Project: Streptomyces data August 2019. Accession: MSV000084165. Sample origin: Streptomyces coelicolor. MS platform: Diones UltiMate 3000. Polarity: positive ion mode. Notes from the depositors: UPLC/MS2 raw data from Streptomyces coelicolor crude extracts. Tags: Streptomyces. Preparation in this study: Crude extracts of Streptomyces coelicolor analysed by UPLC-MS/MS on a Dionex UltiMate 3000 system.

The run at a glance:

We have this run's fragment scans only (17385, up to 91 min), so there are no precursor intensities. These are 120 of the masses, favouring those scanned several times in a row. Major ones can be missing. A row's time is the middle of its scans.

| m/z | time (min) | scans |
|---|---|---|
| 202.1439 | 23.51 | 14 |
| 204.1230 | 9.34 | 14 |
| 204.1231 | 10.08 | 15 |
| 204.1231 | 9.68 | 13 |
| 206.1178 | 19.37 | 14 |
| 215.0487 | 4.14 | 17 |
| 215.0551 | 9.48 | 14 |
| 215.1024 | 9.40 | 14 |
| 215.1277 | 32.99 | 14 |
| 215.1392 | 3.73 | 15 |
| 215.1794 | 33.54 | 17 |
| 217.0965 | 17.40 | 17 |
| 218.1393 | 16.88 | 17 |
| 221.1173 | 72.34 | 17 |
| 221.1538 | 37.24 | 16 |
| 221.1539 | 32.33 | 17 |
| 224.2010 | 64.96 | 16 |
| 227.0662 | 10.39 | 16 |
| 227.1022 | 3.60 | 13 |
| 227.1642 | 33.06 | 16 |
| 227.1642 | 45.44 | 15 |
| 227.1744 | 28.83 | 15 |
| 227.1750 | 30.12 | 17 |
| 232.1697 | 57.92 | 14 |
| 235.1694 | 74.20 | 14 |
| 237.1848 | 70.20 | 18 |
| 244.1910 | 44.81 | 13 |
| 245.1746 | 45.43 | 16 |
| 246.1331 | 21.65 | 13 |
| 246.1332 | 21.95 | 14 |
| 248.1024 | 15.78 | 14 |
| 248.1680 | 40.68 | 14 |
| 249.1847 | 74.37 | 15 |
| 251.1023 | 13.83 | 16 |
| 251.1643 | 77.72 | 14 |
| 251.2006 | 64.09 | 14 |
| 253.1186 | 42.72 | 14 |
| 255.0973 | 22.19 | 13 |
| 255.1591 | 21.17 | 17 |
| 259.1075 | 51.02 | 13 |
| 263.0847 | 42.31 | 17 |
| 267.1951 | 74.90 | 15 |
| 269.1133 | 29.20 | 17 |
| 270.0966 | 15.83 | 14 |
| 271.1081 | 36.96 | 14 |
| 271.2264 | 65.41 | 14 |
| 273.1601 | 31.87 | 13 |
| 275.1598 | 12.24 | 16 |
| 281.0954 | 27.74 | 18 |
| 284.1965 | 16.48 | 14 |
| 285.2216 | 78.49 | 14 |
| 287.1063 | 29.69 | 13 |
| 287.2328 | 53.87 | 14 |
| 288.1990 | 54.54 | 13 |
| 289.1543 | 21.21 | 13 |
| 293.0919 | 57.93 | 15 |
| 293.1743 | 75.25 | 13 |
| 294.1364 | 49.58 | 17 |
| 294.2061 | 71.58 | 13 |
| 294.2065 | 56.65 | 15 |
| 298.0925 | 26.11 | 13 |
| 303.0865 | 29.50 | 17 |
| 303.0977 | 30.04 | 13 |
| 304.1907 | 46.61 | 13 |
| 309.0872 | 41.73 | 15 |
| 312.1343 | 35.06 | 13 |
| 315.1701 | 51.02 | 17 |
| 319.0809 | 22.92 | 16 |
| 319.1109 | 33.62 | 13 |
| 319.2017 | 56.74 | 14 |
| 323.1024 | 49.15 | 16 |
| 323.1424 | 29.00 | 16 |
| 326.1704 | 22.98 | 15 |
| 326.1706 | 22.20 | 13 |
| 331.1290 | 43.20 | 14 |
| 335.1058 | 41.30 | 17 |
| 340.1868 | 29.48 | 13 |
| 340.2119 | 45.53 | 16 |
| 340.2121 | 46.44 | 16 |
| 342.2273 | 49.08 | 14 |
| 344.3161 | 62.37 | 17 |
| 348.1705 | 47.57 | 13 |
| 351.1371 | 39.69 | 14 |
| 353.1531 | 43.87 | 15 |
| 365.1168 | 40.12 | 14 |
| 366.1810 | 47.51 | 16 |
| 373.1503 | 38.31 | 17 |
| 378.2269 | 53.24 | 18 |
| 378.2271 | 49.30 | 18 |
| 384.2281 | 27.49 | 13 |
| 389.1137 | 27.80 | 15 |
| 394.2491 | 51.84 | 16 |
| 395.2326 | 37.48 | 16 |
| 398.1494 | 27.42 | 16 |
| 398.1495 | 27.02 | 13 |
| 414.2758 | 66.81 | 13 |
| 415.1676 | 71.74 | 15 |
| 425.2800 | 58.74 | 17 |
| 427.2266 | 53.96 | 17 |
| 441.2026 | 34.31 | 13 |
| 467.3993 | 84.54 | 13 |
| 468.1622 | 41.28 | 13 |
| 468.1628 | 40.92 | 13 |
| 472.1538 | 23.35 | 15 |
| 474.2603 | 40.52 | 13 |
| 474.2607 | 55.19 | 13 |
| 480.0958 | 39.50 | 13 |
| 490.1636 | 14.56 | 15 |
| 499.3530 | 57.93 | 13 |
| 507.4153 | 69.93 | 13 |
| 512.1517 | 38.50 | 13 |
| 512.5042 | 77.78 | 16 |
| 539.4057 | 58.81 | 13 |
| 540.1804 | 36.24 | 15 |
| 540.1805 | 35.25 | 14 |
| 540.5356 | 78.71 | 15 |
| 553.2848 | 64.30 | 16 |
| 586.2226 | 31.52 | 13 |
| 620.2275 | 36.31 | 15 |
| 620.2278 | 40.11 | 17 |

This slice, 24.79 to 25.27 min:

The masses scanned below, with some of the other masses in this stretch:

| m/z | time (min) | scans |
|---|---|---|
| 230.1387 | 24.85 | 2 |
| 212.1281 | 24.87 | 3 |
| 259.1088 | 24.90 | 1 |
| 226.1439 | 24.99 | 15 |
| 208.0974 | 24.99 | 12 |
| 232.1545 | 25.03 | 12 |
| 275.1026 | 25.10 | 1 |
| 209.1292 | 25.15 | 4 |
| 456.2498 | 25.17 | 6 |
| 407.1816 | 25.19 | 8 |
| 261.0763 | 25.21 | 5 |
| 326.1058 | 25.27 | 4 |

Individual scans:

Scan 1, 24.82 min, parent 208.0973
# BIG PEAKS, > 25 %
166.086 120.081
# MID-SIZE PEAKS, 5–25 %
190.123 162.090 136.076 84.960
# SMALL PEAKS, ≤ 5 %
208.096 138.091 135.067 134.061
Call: [M+H]+ of C11H13NO3; probably N-acetylphenylalanine, CC(=O)NC(Cc1ccccc1)C(=O)O or a near isomer. (p = 0.74). Class: Carboxylic acids and derivatives.
Peaks:
  120.081 C8H10N+ (C3H4O3 lost)
  136.076 C8H10NO+ (C3H4O2 lost)
  138.091 C8H12NO+ (C3H2O2 lost)
  162.090 C10H12NO+ (CH2O2 lost)
  166.086 C9H12NO2+ (C2H2O lost)
  208.096 precursor
Structure candidates for C11H13NO3 [M+H]+, most likely first:
  N-acetylphenylalanine, CC(=O)NC(Cc1ccccc1)C(=O)O, p=0.46
  other, p=0.54

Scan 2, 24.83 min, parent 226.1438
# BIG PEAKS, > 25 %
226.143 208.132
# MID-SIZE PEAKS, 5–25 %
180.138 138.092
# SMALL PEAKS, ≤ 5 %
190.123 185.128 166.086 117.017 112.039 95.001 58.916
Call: C12H20NO3+; most likely C12H19NO3 as [M+H]+. No structure assigned. (p = 0.95).
Peaks:
  112.039 C5H6NO2+
  138.092 C8H12NO+ (C4H8O2 lost)
  166.086 C9H12NO2+ (C3H8O lost)
  180.138 C11H18NO+ (CH2O2 lost)
  190.123 C12H16NO+ (2 H2O lost)
  208.132 C12H18NO2+ (H2O lost)
  226.143 precursor

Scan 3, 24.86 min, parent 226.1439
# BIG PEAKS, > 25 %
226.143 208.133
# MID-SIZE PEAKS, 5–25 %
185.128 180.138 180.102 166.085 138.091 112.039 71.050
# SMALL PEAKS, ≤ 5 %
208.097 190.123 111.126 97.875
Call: C12H20NO3+; most likely C12H19NO3 as [M+H]+. No structure assigned. (p = 0.94).
Peaks:
  71.050 C4H7O+
  112.039 C5H6NO2+
  138.091 C8H12NO+ (C4H8O2 lost)
  166.085 C9H12NO2+ (C3H8O lost)
  180.102 C10H14NO2+ (C2H6O lost)
  180.138 C11H18NO+ (CH2O2 lost)
  190.123 C12H16NO+ (2 H2O lost)
  208.133 C12H18NO2+ (H2O lost)
  226.143 precursor

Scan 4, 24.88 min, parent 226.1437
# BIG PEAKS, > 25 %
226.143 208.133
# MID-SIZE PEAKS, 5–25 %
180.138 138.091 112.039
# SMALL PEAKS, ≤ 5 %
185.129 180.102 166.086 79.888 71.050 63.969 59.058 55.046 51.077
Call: C12H20NO3+; most likely C12H19NO3 as [M+H]+. No structure assigned. (p = 0.94).
Peaks:
  71.050 C4H7O+
  112.039 C5H6NO2+
  138.091 C8H12NO+ (C4H8O2 lost)
  166.086 C9H12NO2+ (C3H8O lost)
  180.102 C10H14NO2+ (C2H6O lost)
  180.138 C11H18NO+ (CH2O2 lost)
  208.133 C12H18NO2+ (H2O lost)
  226.143 precursor

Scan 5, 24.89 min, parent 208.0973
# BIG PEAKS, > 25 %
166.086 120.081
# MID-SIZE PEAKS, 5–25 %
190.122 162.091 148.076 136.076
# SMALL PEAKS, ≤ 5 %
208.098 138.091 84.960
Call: [M+H]+ of C11H13NO3; probably N-acetylphenylalanine, CC(=O)NC(Cc1ccccc1)C(=O)O or a near isomer. (p = 0.74).
Peaks:
  120.081 C8H10N+ (C3H4O3 lost)
  136.076 C8H10NO+ (C3H4O2 lost)
  138.091 C8H12NO+ (C3H2O2 lost)
  148.076 C9H10NO+ (C2H4O2 lost)
  162.091 C10H12NO+ (CH2O2 lost)
  166.086 C9H12NO2+ (C2H2O lost)
  208.098 precursor
Structure candidates for C11H13NO3 [M+H]+, most likely first:
  N-acetylphenylalanine, CC(=O)NC(Cc1ccccc1)C(=O)O, p=0.46
  other, p=0.54

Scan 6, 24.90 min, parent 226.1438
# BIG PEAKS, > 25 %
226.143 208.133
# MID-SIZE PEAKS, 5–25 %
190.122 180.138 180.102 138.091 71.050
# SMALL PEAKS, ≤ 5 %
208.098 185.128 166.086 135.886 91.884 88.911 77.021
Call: C12H20NO3+; most likely C12H19NO3 as [M+H]+. No structure assigned. (p = 0.94).
Peaks:
  71.050 C4H7O+
  138.091 C8H12NO+ (C4H8O2 lost)
  166.086 C9H12NO2+ (C3H8O lost)
  180.102 C10H14NO2+ (C2H6O lost)
  180.138 C11H18NO+ (CH2O2 lost)
  190.122 C12H16NO+ (2 H2O lost)
  208.133 C12H18NO2+ (H2O lost)
  226.143 precursor

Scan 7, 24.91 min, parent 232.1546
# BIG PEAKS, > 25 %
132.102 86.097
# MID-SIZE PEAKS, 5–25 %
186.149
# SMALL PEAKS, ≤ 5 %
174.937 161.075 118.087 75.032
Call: Ion formula C11H22NO4+; adduct and structure open. (p = 1.00).
Peaks:
  86.097 C5H12N+
  132.102 C6H14NO2+
  186.149 C10H20NO2+ (CH2O2 lost)

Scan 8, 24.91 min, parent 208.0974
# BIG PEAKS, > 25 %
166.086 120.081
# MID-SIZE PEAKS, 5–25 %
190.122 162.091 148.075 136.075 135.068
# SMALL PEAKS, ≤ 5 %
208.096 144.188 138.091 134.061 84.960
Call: [M+H]+ of C11H13NO3; probably N-acetylphenylalanine, CC(=O)NC(Cc1ccccc1)C(=O)O or a near isomer. (p = 0.74). Class: Carboxylic acids and derivatives.
Peaks:
  120.081 C8H10N+ (C3H4O3 lost)
  136.075 C8H10NO+ (C3H4O2 lost)
  138.091 C8H12NO+ (C3H2O2 lost)
  148.075 C9H10NO+ (C2H4O2 lost)
  162.091 C10H12NO+ (CH2O2 lost)
  166.086 C9H12NO2+ (C2H2O lost)
  208.096 precursor
Structure candidates for C11H13NO3 [M+H]+, most likely first:
  N-acetylphenylalanine, CC(=O)NC(Cc1ccccc1)C(=O)O, p=0.46
  other, p=0.54

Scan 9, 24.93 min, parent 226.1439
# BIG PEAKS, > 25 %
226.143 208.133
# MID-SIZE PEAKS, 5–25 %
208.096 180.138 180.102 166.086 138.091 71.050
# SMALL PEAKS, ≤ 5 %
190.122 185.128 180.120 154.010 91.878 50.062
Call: C12H20NO3+; most likely C12H19NO3 as [M+H]+. No structure assigned. (p = 0.95).
Peaks:
  71.050 C4H7O+
  138.091 C8H12NO+ (C4H8O2 lost)
  166.086 C9H12NO2+ (C3H8O lost)
  180.102 C10H14NO2+ (C2H6O lost)
  180.138 C11H18NO+ (CH2O2 lost)
  190.122 C12H16NO+ (2 H2O lost)
  208.133 C12H18NO2+ (H2O lost)
  226.143 precursor

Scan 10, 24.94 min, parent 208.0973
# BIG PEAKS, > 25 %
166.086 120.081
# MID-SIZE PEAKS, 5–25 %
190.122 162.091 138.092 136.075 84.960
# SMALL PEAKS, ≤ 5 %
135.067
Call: [M+H]+ of C11H13NO3; probably N-acetylphenylalanine, CC(=O)NC(Cc1ccccc1)C(=O)O or a near isomer. (p = 0.75). Class: Carboxylic acids and derivatives.
Peaks:
  120.081 C8H10N+ (C3H4O3 lost)
  136.075 C8H10NO+ (C3H4O2 lost)
  138.092 C8H12NO+ (C3H2O2 lost)
  162.091 C10H12NO+ (CH2O2 lost)
  166.086 C9H12NO2+ (C2H2O lost)
Structure candidates for C11H13NO3 [M+H]+, most likely first:
  N-acetylphenylalanine, CC(=O)NC(Cc1ccccc1)C(=O)O, p=0.46
  other, p=0.54

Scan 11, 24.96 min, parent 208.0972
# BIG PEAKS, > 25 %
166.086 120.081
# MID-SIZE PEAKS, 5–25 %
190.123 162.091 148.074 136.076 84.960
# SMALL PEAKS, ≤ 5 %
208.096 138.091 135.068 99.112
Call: [M+H]+ of C11H13NO3; probably N-acetylphenylalanine, CC(=O)NC(Cc1ccccc1)C(=O)O or a near isomer. (p = 0.74).
Peaks:
  120.081 C8H10N+ (C3H4O3 lost)
  136.076 C8H10NO+ (C3H4O2 lost)
  138.091 C8H12NO+ (C3H2O2 lost)
  148.074 C9H10NO+ (C2H4O2 lost)
  162.091 C10H12NO+ (CH2O2 lost)
  166.086 C9H12NO2+ (C2H2O lost)
  208.096 precursor
Structure candidates for C11H13NO3 [M+H]+, most likely first:
  N-acetylphenylalanine, CC(=O)NC(Cc1ccccc1)C(=O)O, p=0.46
  other, p=0.54

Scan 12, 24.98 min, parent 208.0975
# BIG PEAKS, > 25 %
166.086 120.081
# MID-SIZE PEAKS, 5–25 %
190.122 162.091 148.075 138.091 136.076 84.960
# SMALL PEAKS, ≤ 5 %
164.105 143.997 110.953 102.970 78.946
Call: [M+H]+ of C11H13NO3; probably N-acetylphenylalanine, CC(=O)NC(Cc1ccccc1)C(=O)O or a near isomer. (p = 0.74). Class: Carboxylic acids and derivatives.
Peaks:
  120.081 C8H10N+ (C3H4O3 lost)
  136.076 C8H10NO+ (C3H4O2 lost)
  138.091 C8H12NO+ (C3H2O2 lost)
  148.075 C9H10NO+ (C2H4O2 lost)
  162.091 C10H12NO+ (CH2O2 lost)
  166.086 C9H12NO2+ (C2H2O lost)
Structure candidates for C11H13NO3 [M+H]+, most likely first:
  N-acetylphenylalanine, CC(=O)NC(Cc1ccccc1)C(=O)O, p=0.45
  other, p=0.55

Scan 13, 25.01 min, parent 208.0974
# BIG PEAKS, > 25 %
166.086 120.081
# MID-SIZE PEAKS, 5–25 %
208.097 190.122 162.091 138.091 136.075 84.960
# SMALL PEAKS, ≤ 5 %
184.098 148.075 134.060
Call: [M+H]+ of C11H13NO3; probably N-acetylphenylalanine, CC(=O)NC(Cc1ccccc1)C(=O)O or a near isomer. (p = 0.75). Class: Carboxylic acids and derivatives.
Peaks:
  120.081 C8H10N+ (C3H4O3 lost)
  136.075 C8H10NO+ (C3H4O2 lost)
  138.091 C8H12NO+ (C3H2O2 lost)
  162.091 C10H12NO+ (CH2O2 lost)
  166.086 C9H12NO2+ (C2H2O lost)
  208.097 precursor
Structure candidates for C11H13NO3 [M+H]+, most likely first:
  N-acetylphenylalanine, CC(=O)NC(Cc1ccccc1)C(=O)O, p=0.46
  other, p=0.54

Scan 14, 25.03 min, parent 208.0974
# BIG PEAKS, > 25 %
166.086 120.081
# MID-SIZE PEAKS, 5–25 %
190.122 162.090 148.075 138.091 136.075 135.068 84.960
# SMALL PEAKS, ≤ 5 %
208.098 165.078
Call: [M+H]+ of C11H13NO3; probably N-acetylphenylalanine, CC(=O)NC(Cc1ccccc1)C(=O)O or a near isomer. (p = 0.74).
Peaks:
  120.081 C8H10N+ (C3H4O3 lost)
  136.075 C8H10NO+ (C3H4O2 lost)
  138.091 C8H12NO+ (C3H2O2 lost)
  148.075 C9H10NO+ (C2H4O2 lost)
  162.090 C10H12NO+ (CH2O2 lost)
  166.086 C9H12NO2+ (C2H2O lost)
  208.098 precursor
Structure candidates for C11H13NO3 [M+H]+, most likely first:
  N-acetylphenylalanine, CC(=O)NC(Cc1ccccc1)C(=O)O, p=0.45
  other, p=0.55

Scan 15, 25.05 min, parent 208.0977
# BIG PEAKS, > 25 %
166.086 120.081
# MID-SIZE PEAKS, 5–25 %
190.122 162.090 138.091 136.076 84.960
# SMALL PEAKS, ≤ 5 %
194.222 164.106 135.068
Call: [M+H]+ of C11H13NO3; probably N-acetylphenylalanine, CC(=O)NC(Cc1ccccc1)C(=O)O or a near isomer. (p = 0.74). Class: Carboxylic acids and derivatives.
Peaks:
  120.081 C8H10N+ (C3H4O3 lost)
  136.076 C8H10NO+ (C3H4O2 lost)
  138.091 C8H12NO+ (C3H2O2 lost)
  162.090 C10H12NO+ (CH2O2 lost)
  166.086 C9H12NO2+ (C2H2O lost)
Structure candidates for C11H13NO3 [M+H]+, most likely first:
  N-acetylphenylalanine, CC(=O)NC(Cc1ccccc1)C(=O)O, p=0.46
  other, p=0.54

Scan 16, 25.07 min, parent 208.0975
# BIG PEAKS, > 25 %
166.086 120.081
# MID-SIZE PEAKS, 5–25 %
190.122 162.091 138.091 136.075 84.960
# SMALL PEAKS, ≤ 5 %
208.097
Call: [M+H]+ of C11H13NO3; probably N-acetylphenylalanine, CC(=O)NC(Cc1ccccc1)C(=O)O or a near isomer. (p = 0.75).
Peaks:
  120.081 C8H10N+ (C3H4O3 lost)
  136.075 C8H10NO+ (C3H4O2 lost)
  138.091 C8H12NO+ (C3H2O2 lost)
  162.091 C10H12NO+ (CH2O2 lost)
  166.086 C9H12NO2+ (C2H2O lost)
  208.097 precursor
Structure candidates for C11H13NO3 [M+H]+, most likely first:
  N-acetylphenylalanine, CC(=O)NC(Cc1ccccc1)C(=O)O, p=0.46
  other, p=0.54

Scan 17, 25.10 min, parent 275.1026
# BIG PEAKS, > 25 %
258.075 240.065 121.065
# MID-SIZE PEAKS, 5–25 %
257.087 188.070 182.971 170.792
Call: Best ion formula, uncertain: C14H15N2O4+. (p = 0.80).
Peaks:
  121.065 C8H9O+
  188.070 C11H10NO2+ (C3H5NO2 lost)
  240.065 C14H10NO3+ (H2O + NH3 lost)
  258.075 C14H12NO4+ (NH3 lost)

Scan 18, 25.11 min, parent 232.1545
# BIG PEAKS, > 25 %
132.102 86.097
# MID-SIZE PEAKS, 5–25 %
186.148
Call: Ion formula C11H22NO4+; adduct and structure open. (p = 1.00).
Peaks:
  86.097 C5H12N+
  132.102 C6H14NO2+
  186.148 C10H20NO2+ (CH2O2 lost)

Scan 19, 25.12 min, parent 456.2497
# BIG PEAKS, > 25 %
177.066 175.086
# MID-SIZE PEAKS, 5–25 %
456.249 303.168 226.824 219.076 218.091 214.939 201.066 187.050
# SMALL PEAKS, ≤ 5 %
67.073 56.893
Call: Best ion formula, uncertain: C25H34N3O5+. (p = 0.80).
Peaks:
  175.086 C10H11N2O+
  177.066 C9H9N2O2+
  187.050 C10H7N2O2+
  201.066 C11H9N2O2+
  218.091 C11H12N3O2+
  219.076 C11H11N2O3+
  303.168 C17H23N2O3+
  456.249 precursor

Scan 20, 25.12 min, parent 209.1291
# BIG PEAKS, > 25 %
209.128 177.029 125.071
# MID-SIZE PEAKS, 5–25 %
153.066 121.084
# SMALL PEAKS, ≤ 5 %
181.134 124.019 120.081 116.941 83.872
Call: Best ion formula, uncertain: C11H17N2O2+. (p = 0.54).
Peaks:
  120.081 C8H10N+ (C3H7NO2 lost)
  125.071 C6H9N2O+ (C5H8O lost)
  153.066 C7H9N2O2+ (C4H8 lost)
  181.134 C10H17N2O+ (CO lost)
  209.128 precursor

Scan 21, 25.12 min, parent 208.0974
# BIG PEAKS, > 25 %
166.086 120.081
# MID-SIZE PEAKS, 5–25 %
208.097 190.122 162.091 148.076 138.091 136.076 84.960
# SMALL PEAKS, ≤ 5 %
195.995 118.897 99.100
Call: [M+H]+ of C11H13NO3; probably N-acetylphenylalanine, CC(=O)NC(Cc1ccccc1)C(=O)O or a near isomer. (p = 0.74).
Peaks:
  120.081 C8H10N+ (C3H4O3 lost)
  136.076 C8H10NO+ (C3H4O2 lost)
  138.091 C8H12NO+ (C3H2O2 lost)
  148.076 C9H10NO+ (C2H4O2 lost)
  162.091 C10H12NO+ (CH2O2 lost)
  166.086 C9H12NO2+ (C2H2O lost)
  208.097 precursor
Structure candidates for C11H13NO3 [M+H]+, most likely first:
  N-acetylphenylalanine, CC(=O)NC(Cc1ccccc1)C(=O)O, p=0.45
  other, p=0.55

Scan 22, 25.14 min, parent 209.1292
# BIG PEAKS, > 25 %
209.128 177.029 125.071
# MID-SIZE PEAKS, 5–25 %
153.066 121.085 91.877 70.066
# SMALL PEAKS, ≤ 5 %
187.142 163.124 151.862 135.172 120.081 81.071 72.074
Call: Best ion formula, uncertain: C11H17N2O2+. (p = 0.54).
Peaks:
  70.066 C4H8N+
  81.071 C6H9+
  120.081 C8H10N+ (C3H7NO2 lost)
  125.071 C6H9N2O+ (C5H8O lost)
  153.066 C7H9N2O2+ (C4H8 lost)
  163.124 C10H15N2+ (CH2O2 lost)
  209.128 precursor

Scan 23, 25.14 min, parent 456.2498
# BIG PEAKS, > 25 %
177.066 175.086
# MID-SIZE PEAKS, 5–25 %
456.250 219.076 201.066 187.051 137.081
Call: Best ion formula, uncertain: C25H34N3O5+. (p = 0.80).
Peaks:
  137.081 C5H13O4+
  175.086 C10H11N2O+
  177.066 C9H9N2O2+
  187.051 C10H7N2O2+
  201.066 C11H9N2O2+
  219.076 C11H11N2O3+
  456.250 precursor

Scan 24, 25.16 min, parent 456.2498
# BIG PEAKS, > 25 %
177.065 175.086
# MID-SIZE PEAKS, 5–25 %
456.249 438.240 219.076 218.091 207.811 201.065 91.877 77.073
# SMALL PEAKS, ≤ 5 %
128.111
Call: Best ion formula, uncertain: C25H34N3O5+. (p = 0.80).
Peaks:
  175.086 C10H11N2O+
  177.065 C9H9N2O2+
  201.065 C11H9N2O2+
  218.091 C11H12N3O2+
  219.076 C11H11N2O3+
  438.240 C25H32N3O4+ (H2O lost)
  456.249 precursor

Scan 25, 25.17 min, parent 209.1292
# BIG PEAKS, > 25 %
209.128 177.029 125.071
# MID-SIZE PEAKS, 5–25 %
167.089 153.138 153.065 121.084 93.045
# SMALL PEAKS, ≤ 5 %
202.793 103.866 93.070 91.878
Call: Best ion formula, uncertain: C11H17N2O2+.

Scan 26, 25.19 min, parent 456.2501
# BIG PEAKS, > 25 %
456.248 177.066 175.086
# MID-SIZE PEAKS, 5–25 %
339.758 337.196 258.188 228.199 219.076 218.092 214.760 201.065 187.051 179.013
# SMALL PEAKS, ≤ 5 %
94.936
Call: Best ion formula, uncertain: C25H34N3O5+. (p = 0.80).
Peaks:
  175.086 C10H11N2O+
  177.066 C9H9N2O2+
  187.051 C10H7N2O2+
  201.065 C11H9N2O2+
  218.092 C11H12N3O2+
  219.076 C11H11N2O3+
  456.248 precursor

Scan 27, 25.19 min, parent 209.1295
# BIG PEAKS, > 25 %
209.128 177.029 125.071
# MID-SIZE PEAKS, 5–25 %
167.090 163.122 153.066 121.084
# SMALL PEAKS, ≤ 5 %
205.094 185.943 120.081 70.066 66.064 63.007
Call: Best ion formula, uncertain: C11H17N2O2+.

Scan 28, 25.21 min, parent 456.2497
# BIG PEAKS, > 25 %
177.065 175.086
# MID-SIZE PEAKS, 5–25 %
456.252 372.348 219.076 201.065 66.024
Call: Best ion formula, uncertain: C25H34N3O5+. (p = 0.80).
Peaks:
  175.086 C10H11N2O+
  177.065 C9H9N2O2+
  201.065 C11H9N2O2+
  219.076 C11H11N2O3+
  456.252 precursor

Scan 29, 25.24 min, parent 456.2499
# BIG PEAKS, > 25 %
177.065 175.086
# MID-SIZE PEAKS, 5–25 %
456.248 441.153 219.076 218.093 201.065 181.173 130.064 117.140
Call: Best ion formula, uncertain: C25H34N3O5+. (p = 0.80).
Peaks:
  130.064 C9H8N+
  175.086 C10H11N2O+
  177.065 C9H9N2O2+
  201.065 C11H9N2O2+
  218.093 C11H12N3O2+
  219.076 C11H11N2O3+
  456.248 precursor

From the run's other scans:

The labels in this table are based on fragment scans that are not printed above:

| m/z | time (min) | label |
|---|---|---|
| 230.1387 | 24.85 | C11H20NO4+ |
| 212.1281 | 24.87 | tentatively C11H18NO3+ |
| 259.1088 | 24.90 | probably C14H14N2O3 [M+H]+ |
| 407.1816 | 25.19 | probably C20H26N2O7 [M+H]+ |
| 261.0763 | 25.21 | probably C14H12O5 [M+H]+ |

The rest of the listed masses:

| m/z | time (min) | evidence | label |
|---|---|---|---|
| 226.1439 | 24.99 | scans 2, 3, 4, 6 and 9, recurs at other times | probably C12H19NO3 [M+H]+ (perhaps background, or a peak's tail) |
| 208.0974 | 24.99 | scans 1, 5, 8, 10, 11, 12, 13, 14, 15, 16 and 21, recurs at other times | likely N-acetylphenylalanine or an isomer, C11H13NO3 [M+H]+ (perhaps background, or a peak's tail) |
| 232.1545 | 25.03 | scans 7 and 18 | C11H22NO4+ |
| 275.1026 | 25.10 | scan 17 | tentatively C14H15N2O4+ |
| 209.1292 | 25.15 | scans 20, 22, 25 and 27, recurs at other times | tentatively C11H17N2O2+ (perhaps background, or a peak's tail) |
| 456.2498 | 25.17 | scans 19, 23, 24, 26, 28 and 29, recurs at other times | tentatively C25H34N3O5+ (perhaps background, or a peak's tail) |
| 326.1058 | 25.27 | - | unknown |